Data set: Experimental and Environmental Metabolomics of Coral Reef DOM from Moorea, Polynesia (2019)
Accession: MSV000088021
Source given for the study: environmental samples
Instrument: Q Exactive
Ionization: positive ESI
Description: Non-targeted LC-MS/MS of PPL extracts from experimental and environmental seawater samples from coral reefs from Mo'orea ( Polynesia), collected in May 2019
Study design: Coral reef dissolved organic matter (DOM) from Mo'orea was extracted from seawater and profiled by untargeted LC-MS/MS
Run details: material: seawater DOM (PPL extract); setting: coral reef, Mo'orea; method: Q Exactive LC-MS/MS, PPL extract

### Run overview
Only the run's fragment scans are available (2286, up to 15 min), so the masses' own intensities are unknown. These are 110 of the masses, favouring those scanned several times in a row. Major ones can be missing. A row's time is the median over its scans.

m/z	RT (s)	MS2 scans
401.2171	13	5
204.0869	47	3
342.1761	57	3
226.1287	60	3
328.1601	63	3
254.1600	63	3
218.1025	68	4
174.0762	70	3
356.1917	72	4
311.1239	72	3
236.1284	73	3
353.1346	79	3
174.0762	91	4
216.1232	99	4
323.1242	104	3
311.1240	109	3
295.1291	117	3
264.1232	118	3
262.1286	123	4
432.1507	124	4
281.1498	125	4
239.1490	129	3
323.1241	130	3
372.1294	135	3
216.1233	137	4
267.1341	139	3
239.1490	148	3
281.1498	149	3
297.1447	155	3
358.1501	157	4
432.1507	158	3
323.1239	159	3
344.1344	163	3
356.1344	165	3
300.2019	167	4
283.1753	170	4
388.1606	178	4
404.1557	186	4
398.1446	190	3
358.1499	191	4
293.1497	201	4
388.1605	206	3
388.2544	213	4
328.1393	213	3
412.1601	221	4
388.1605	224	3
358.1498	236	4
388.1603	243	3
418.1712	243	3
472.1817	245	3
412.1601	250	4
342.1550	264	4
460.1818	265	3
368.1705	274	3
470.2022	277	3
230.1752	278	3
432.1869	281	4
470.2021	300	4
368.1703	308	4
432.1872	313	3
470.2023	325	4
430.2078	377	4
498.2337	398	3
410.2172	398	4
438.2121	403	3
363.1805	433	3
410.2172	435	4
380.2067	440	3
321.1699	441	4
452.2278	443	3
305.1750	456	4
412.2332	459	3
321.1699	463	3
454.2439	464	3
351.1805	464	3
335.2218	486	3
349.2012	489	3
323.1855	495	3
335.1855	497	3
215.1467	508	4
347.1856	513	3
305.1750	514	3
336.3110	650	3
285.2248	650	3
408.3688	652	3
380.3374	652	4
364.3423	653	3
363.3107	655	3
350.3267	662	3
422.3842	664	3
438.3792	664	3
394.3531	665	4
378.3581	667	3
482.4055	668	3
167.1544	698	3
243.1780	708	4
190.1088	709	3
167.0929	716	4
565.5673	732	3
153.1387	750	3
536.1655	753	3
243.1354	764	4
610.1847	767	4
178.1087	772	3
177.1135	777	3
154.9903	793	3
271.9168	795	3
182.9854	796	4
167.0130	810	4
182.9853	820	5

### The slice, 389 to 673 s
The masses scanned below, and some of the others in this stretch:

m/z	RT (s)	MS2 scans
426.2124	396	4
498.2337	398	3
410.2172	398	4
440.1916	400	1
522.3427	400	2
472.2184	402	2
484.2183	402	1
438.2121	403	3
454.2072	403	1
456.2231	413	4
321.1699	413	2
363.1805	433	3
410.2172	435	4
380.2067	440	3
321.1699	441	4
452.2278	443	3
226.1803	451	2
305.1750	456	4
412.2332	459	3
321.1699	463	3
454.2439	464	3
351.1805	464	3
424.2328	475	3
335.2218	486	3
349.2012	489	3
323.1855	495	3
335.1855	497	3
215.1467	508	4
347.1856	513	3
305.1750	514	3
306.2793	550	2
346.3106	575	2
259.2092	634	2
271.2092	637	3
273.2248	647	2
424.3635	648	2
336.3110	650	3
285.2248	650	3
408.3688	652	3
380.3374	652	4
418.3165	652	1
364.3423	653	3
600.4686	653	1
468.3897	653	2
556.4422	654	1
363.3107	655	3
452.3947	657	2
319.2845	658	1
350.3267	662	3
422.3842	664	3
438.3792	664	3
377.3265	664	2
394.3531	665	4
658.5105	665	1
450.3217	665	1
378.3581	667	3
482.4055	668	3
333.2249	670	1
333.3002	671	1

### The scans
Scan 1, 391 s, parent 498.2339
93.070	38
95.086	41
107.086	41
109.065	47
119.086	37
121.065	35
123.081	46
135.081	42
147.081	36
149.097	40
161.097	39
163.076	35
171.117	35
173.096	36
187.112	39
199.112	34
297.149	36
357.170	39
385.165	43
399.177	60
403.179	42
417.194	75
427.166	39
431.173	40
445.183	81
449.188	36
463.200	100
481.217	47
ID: Assigned ions: 385.165 C22H25O6+, 123.081 C8H11O+, 109.065 C7H9O+. C24H36NO10+; most likely C24H32O10 as [M+NH4]+. No structure assigned. (p = 0.95)

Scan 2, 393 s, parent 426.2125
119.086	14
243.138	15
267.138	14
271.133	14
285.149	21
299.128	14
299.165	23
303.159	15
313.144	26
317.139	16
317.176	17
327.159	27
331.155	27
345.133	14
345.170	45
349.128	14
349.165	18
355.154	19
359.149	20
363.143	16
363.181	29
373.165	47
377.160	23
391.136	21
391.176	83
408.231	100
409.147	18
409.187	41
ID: Precursor loses NH3 to 409.187, H2O + NH3 to 391.176. Peaks explained: 391.176 C21H27O7+, 373.165 C21H25O6+, 345.170 C20H25O5+. C21H32NO8+; most likely C21H28O8 as [M+NH4]+. No structure assigned. (p = 0.99)

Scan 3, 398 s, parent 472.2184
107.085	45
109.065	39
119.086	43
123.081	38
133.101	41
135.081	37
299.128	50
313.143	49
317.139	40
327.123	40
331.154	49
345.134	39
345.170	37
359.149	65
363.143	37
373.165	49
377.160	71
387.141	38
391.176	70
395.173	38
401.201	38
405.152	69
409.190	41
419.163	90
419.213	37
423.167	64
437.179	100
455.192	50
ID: Precursor loses NH3 to 455.192. Fragments: 423.167 C21H27O9+, 391.176 C21H27O7+, 377.160 C20H25O7+, 359.149 C20H23O6+. Composition C22H34NO10+; not identified further. (p = 0.99)

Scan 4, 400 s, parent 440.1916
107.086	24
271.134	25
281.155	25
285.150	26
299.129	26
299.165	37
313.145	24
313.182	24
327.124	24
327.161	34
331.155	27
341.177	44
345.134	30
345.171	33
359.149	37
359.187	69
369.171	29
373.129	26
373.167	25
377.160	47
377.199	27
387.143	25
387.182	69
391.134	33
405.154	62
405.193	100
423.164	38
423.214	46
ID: Precursor loses H2O + NH3 to 405.154. Assigned product ions: 405.154 C21H25O8+, 377.160 C20H25O7+. C21H30NO9+; most likely C21H26O9 as [M+NH4]+. No structure assigned.

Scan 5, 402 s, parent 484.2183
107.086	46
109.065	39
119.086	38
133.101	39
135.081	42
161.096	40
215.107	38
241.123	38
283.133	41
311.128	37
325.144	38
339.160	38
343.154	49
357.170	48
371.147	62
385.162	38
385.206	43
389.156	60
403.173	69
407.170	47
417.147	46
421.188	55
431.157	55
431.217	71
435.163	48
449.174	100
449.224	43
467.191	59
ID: Peaks explained: 467.191 C23H31O10+, 407.170 C21H27O8+, 357.170 C21H25O5+, 343.154 C20H23O5+, 135.081 C9H11O+, 107.086 C8H11+. C23H34NO10+; most likely C23H30O10 as [M+NH4]+. No structure assigned. (p = 0.94)

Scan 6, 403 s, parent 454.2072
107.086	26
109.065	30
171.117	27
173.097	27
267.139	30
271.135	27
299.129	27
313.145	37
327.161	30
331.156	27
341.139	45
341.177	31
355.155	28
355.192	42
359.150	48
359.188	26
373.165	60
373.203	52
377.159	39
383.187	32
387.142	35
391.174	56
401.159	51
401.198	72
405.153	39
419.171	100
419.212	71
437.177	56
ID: Precursor loses H2O + NH3 to 419.171. C22H32NO9+; most likely C22H28O9 as [M+NH4]+. No structure assigned.

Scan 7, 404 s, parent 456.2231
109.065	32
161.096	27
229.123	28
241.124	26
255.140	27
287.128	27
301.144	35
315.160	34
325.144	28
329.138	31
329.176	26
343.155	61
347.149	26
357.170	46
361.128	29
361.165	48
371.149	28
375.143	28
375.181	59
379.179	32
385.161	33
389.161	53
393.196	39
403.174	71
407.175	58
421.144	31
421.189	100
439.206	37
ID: Peaks explained: 389.161 C21H25O7+, 375.181 C21H27O6+, 361.165 C20H25O6+, 343.155 C20H23O5+. C22H34NO9+; most likely C22H30O9 as [M+NH4]+. No structure assigned. (p = 0.97)

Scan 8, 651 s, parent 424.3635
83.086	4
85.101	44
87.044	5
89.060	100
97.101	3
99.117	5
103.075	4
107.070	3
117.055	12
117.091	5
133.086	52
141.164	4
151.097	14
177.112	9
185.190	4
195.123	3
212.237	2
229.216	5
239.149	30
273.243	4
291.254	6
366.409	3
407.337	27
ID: Precursor loses NH3 to 407.337. Assigned product ions: 407.337 C22H47O6+, 239.149 C10H23O6+, 151.097 C6H15O4+, 85.101 C6H13+. [M+NH4]+ of C22H46O6; probably Laureth-5, CCCCCCCCCCCCOCCOCCOCCOCCOCCO or a near isomer. (p = 0.80) Likely class: Organooxygen compounds.

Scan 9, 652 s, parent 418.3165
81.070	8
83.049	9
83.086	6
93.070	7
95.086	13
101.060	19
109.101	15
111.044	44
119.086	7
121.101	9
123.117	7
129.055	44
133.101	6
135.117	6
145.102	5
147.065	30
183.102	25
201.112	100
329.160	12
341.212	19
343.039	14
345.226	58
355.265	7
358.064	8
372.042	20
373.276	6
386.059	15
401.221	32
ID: Fragments: 201.112 C10H17O4+, 183.102 C10H15O3+, 147.065 C6H11O4+, 129.055 C6H9O3+, 111.044 C6H7O2+, 101.060 C5H9O2+. Best ion formula, uncertain: C22H44NO6+. (p = 0.56)

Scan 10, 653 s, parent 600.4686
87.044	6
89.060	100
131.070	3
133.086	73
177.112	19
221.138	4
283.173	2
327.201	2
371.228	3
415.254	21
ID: Peaks explained: 415.254 C18H39O10+, 133.086 C6H13O3+, 89.060 C4H9O2+. [M+NH4]+ of C30H62O10; probably Polidocanol, CCCCCCCCCCCCOCCOCCOCCOCCOCCOCCOCCOCCOCCO or a near isomer. (p = 0.86) Likely class: Organooxygen compounds.

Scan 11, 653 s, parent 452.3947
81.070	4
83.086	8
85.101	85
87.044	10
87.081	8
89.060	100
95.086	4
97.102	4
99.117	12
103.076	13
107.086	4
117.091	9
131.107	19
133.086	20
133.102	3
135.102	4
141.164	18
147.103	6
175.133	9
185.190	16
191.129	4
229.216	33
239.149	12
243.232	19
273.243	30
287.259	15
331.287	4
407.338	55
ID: Precursor loses C2H7N to 407.338. Fragment formulas: 407.338 C22H47O6+, 229.216 C14H29O2+, 131.107 C7H15O2+, 85.101 C6H13+. C24H54NO6+; most likely C24H50O6 as [M+NH4]+. No structure assigned. (p = 0.76)

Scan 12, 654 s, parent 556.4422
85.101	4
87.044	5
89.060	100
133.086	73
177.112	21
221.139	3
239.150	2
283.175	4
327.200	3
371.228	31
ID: Fragments: 133.086 C6H13O3+, 89.060 C4H9O2+. [M+NH4]+ of C28H58O9; probably Octaethylene glycol monododecyl ether, CCCCCCCCCCCCOCCOCCOCCOCCOCCOCCOCCOCCO or a near isomer. (p = 0.74) Likely class: Organooxygen compounds.

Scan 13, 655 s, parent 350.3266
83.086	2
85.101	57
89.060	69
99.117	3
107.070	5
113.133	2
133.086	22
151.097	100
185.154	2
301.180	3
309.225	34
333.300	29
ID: Precursor loses NH3 to 333.300. Fragment formulas: 333.300 C19H41O4+, 151.097 C6H15O4+, 107.070 C4H11O3+, 85.101 C6H13+. Tentatively 2-[2-(2-tridecoxyethoxy)ethoxy]ethanol, CCCCCCCCCCCCCOCCOCCOCCO or a related isomer (C19H40O4, [M+NH4]+). (p = 0.56) Likely class: Organooxygen compounds.

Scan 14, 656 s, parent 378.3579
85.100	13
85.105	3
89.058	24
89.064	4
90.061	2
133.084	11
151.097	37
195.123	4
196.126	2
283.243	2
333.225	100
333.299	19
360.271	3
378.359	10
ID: Precursor loses C2H7N to 333.299. Best ion formula, uncertain: C21H48NO4+. This scan alone may not settle the call. Some main peaks are unassigned, so the spectrum may be mixed.

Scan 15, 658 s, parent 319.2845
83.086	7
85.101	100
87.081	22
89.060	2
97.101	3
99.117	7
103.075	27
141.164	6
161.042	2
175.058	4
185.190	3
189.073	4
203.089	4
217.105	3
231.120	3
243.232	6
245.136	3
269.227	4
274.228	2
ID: Assigned product ions: 103.075 C5H11O2+, 85.101 C6H13+. Tentatively Triethylene Glycol Monododecyl Ether, CCCCCCCCCCCCOCCOCCOCCO or a related isomer (C18H38O4, [M+H]+). (p = 0.57) Likely class: Organooxygen compounds.

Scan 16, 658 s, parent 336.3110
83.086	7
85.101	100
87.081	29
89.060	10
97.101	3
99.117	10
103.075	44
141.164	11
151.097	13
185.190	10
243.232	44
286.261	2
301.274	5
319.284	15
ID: Precursor loses NH3 to 319.284. Assigned ions: 319.284 C18H39O4+, 243.232 C15H31O2+, 151.097 C6H15O4+, 103.075 C5H11O2+, 87.081 C5H11O+, 85.101 C6H13+. Tentatively Triethylene Glycol Monododecyl Ether, CCCCCCCCCCCCOCCOCCOCCO or a related isomer (C18H38O4, [M+NH4]+). (p = 0.60)

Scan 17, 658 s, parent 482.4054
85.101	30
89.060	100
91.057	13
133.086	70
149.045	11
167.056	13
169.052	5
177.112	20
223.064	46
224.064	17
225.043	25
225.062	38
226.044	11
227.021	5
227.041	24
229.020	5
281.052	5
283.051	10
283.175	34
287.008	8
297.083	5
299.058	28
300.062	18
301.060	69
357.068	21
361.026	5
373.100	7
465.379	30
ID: Precursor loses NH3 to 465.379. Fragments: 465.379 C25H53O7+, 283.175 C12H27O7+, 167.056 C5H11O6+, 85.101 C6H13+. C25H56NO7+; most likely C25H52O7 as [M+NH4]+. No structure assigned.

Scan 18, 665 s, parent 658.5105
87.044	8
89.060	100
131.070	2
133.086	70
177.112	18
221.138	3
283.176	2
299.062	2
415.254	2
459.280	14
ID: C33H72NO11+; most likely C33H68O11 as [M+NH4]+. No structure assigned. (p = 0.78). Likely class: Organooxygen compounds.
Candidates for C33H68O11 [M+NH4]+, with the chance of each:
C13-Alcohol-10-ethoxylate, CCCCCCCCCCCCCOCCOCCOCCOCCOCCOCCOCCOCCOCCOCCO (0.23)
CCCCCCCCCCCC(C)OCCOCCOCCOCCOCCOCCOCCOCCOCCOCCO (0.20)
CC(C)CCCCCCCCCCOCCOCCOCCOCCOCCOCCOCCOCCOCCOCCO (0.05)
none of these (0.52)

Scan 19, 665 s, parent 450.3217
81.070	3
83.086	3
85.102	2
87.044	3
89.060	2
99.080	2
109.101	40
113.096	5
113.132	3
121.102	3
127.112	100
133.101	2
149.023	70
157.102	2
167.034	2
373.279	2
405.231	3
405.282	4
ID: Peaks explained: 149.023 C8H5O3+, 127.112 C8H15O+, 113.096 C7H13O+, 109.101 C8H13+. Best ion formula, uncertain: C26H44NO5+. (p = 0.82)

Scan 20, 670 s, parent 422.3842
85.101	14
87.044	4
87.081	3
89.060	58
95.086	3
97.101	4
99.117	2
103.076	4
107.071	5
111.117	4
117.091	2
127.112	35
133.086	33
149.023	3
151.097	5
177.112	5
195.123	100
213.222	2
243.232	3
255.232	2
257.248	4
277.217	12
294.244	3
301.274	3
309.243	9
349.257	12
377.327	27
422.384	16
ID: Precursor loses C2H7N to 377.327. Peaks explained: 195.123 C8H19O5+, 127.112 C8H15O+. C23H52NO5+; most likely C23H48O5 as [M+NH4]+. No structure assigned. (p = 0.81).
Candidates for C23H48O5 [M+NH4]+, with the chance of each:
2-[2-[2-(2-pentadecoxyethoxy)ethoxy]ethoxy]ethanol, CCCCCCCCCCCCCCCOCCOCCOCCOCCO (0.52)
CC(C)CCCC(C)CCCC(C)CCOCCOCCOCCOCCO (0.05)
none of these (0.43)

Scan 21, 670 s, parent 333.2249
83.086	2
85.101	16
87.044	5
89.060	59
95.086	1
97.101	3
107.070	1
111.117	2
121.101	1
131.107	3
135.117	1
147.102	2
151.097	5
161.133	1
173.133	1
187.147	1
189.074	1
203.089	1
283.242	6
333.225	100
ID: Fragments with one fitting formula: 151.097 C6H15O4+, 131.107 C7H15O2+, 89.060 C4H9O2+, 87.044 C4H7O2+, 85.101 C6H13+. Often a marker: 89.060 (polyethylene glycol unit); isomers are possible.

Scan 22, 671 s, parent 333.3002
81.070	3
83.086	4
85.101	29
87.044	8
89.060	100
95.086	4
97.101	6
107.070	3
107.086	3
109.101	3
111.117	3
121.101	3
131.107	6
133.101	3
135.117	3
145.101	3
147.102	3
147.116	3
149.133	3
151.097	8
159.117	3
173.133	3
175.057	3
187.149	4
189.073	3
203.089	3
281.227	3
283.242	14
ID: Fragment formulas: 151.097 C6H15O4+, 131.107 C7H15O2+, 87.044 C4H7O2+, 85.101 C6H13+. Tentatively 2-[2-(2-tridecoxyethoxy)ethoxy]ethanol, CCCCCCCCCCCCCOCCOCCOCCO or a related isomer (C19H40O4, [M+H]+). (p = 0.51). Likely class: Organooxygen compounds.
Candidates for C19H40O4 [M+H]+, with the chance of each:
2-[2-(2-tridecoxyethoxy)ethoxy]ethanol, CCCCCCCCCCCCCOCCOCCOCCO (0.18)
none of these (0.82)

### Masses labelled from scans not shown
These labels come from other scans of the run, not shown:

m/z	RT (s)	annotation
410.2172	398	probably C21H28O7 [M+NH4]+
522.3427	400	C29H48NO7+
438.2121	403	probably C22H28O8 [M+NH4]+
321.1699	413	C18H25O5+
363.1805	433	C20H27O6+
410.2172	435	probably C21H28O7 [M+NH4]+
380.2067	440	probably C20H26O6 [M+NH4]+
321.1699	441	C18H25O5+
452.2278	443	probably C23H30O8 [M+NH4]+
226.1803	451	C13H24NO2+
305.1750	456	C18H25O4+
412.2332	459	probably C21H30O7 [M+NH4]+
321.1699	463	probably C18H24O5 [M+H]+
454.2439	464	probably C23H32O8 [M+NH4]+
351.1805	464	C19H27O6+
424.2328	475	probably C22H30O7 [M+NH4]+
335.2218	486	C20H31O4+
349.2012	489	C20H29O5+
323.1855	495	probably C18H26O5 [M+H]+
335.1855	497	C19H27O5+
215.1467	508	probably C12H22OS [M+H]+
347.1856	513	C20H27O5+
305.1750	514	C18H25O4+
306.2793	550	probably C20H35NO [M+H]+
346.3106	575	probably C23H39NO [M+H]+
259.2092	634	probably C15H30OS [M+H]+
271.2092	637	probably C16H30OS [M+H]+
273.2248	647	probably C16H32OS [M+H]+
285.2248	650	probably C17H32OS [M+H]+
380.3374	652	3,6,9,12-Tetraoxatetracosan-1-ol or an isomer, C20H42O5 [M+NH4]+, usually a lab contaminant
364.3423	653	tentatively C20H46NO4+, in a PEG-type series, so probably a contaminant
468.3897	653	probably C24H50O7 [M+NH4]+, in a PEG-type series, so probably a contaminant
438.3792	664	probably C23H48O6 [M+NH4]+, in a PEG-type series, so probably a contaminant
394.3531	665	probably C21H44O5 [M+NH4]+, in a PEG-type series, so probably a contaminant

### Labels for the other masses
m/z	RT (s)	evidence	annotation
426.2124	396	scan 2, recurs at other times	probably C21H28O8 [M+NH4]+ (perhaps background, or a peak's tail)
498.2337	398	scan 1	probably C24H32O10 [M+NH4]+
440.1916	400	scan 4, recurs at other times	probably C21H26O9 [M+NH4]+ (perhaps background, or a peak's tail)
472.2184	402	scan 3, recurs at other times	C22H34NO10+ (perhaps background, or a peak's tail)
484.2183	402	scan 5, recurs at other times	probably C23H30O10 [M+NH4]+ (perhaps background, or a peak's tail)
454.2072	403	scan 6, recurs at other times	probably C22H28O9 [M+NH4]+ (perhaps background, or a peak's tail)
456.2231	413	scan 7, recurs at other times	probably C22H30O9 [M+NH4]+ (perhaps background, or a peak's tail)
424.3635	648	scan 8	likely Laureth-5 or an isomer, C22H46O6 [M+NH4]+, usually a lab contaminant
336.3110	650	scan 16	tentatively Triethylene Glycol Monododecyl Ether or an isomer, C18H38O4 [M+NH4]+, usually a lab contaminant
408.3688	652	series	probably an ethoxylated polymer, one of a series with steps of C2H4O
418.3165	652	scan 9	tentatively C22H44NO6+
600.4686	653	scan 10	likely Polidocanol or an isomer, C30H62O10 [M+NH4]+, usually a lab contaminant
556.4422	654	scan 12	likely Octaethylene glycol monododecyl ether or an isomer, C28H58O9 [M+NH4]+, usually a lab contaminant
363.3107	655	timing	probably [M+H]+ of the molecule that gives 380.3374 (3,6,9,12-Tetraoxatetracosan-1-ol or an isomer), usually a lab contaminant
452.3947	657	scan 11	probably C24H50O6 [M+NH4]+, in a PEG-type series, so probably a contaminant
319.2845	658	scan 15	tentatively Triethylene Glycol Monododecyl Ether or an isomer, C18H38O4 [M+H]+, usually a lab contaminant
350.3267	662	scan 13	tentatively 2-[2-(2-tridecoxyethoxy)ethoxy]ethanol or an isomer, C19H40O4 [M+NH4]+, usually a lab contaminant
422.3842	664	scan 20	probably C23H48O5 [M+NH4]+
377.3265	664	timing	probably [M+H]+ of the molecule that gives 394.3531 (C21H44O5), in a PEG-type series, so probably a contaminant
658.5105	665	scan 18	probably C33H68O11 [M+NH4]+
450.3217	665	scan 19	tentatively C26H44NO5+
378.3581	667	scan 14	tentatively C21H48NO4+ (the spectrum may be mixed)
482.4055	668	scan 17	probably C25H52O7 [M+NH4]+, in a PEG-type series, so probably a contaminant
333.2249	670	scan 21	unlabelled
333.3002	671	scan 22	tentatively 2-[2-(2-tridecoxyethoxy)ethoxy]ethanol or an isomer, C19H40O4 [M+H]+, usually a lab contaminant

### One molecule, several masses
- At 652 s, 2 masses probably come from one molecule, 3,6,9,12-Tetraoxatetracosan-1-ol or an isomer (C20H42O5), usually a lab contaminant: 380.3374 [M+NH4]+ and 363.3107 [M+H]+.
- At 665 s, 2 masses probably come from one molecule, C21H44O5, in a PEG-type series, so probably a contaminant: 394.3531 [M+NH4]+ and 377.3265 [M+H]+.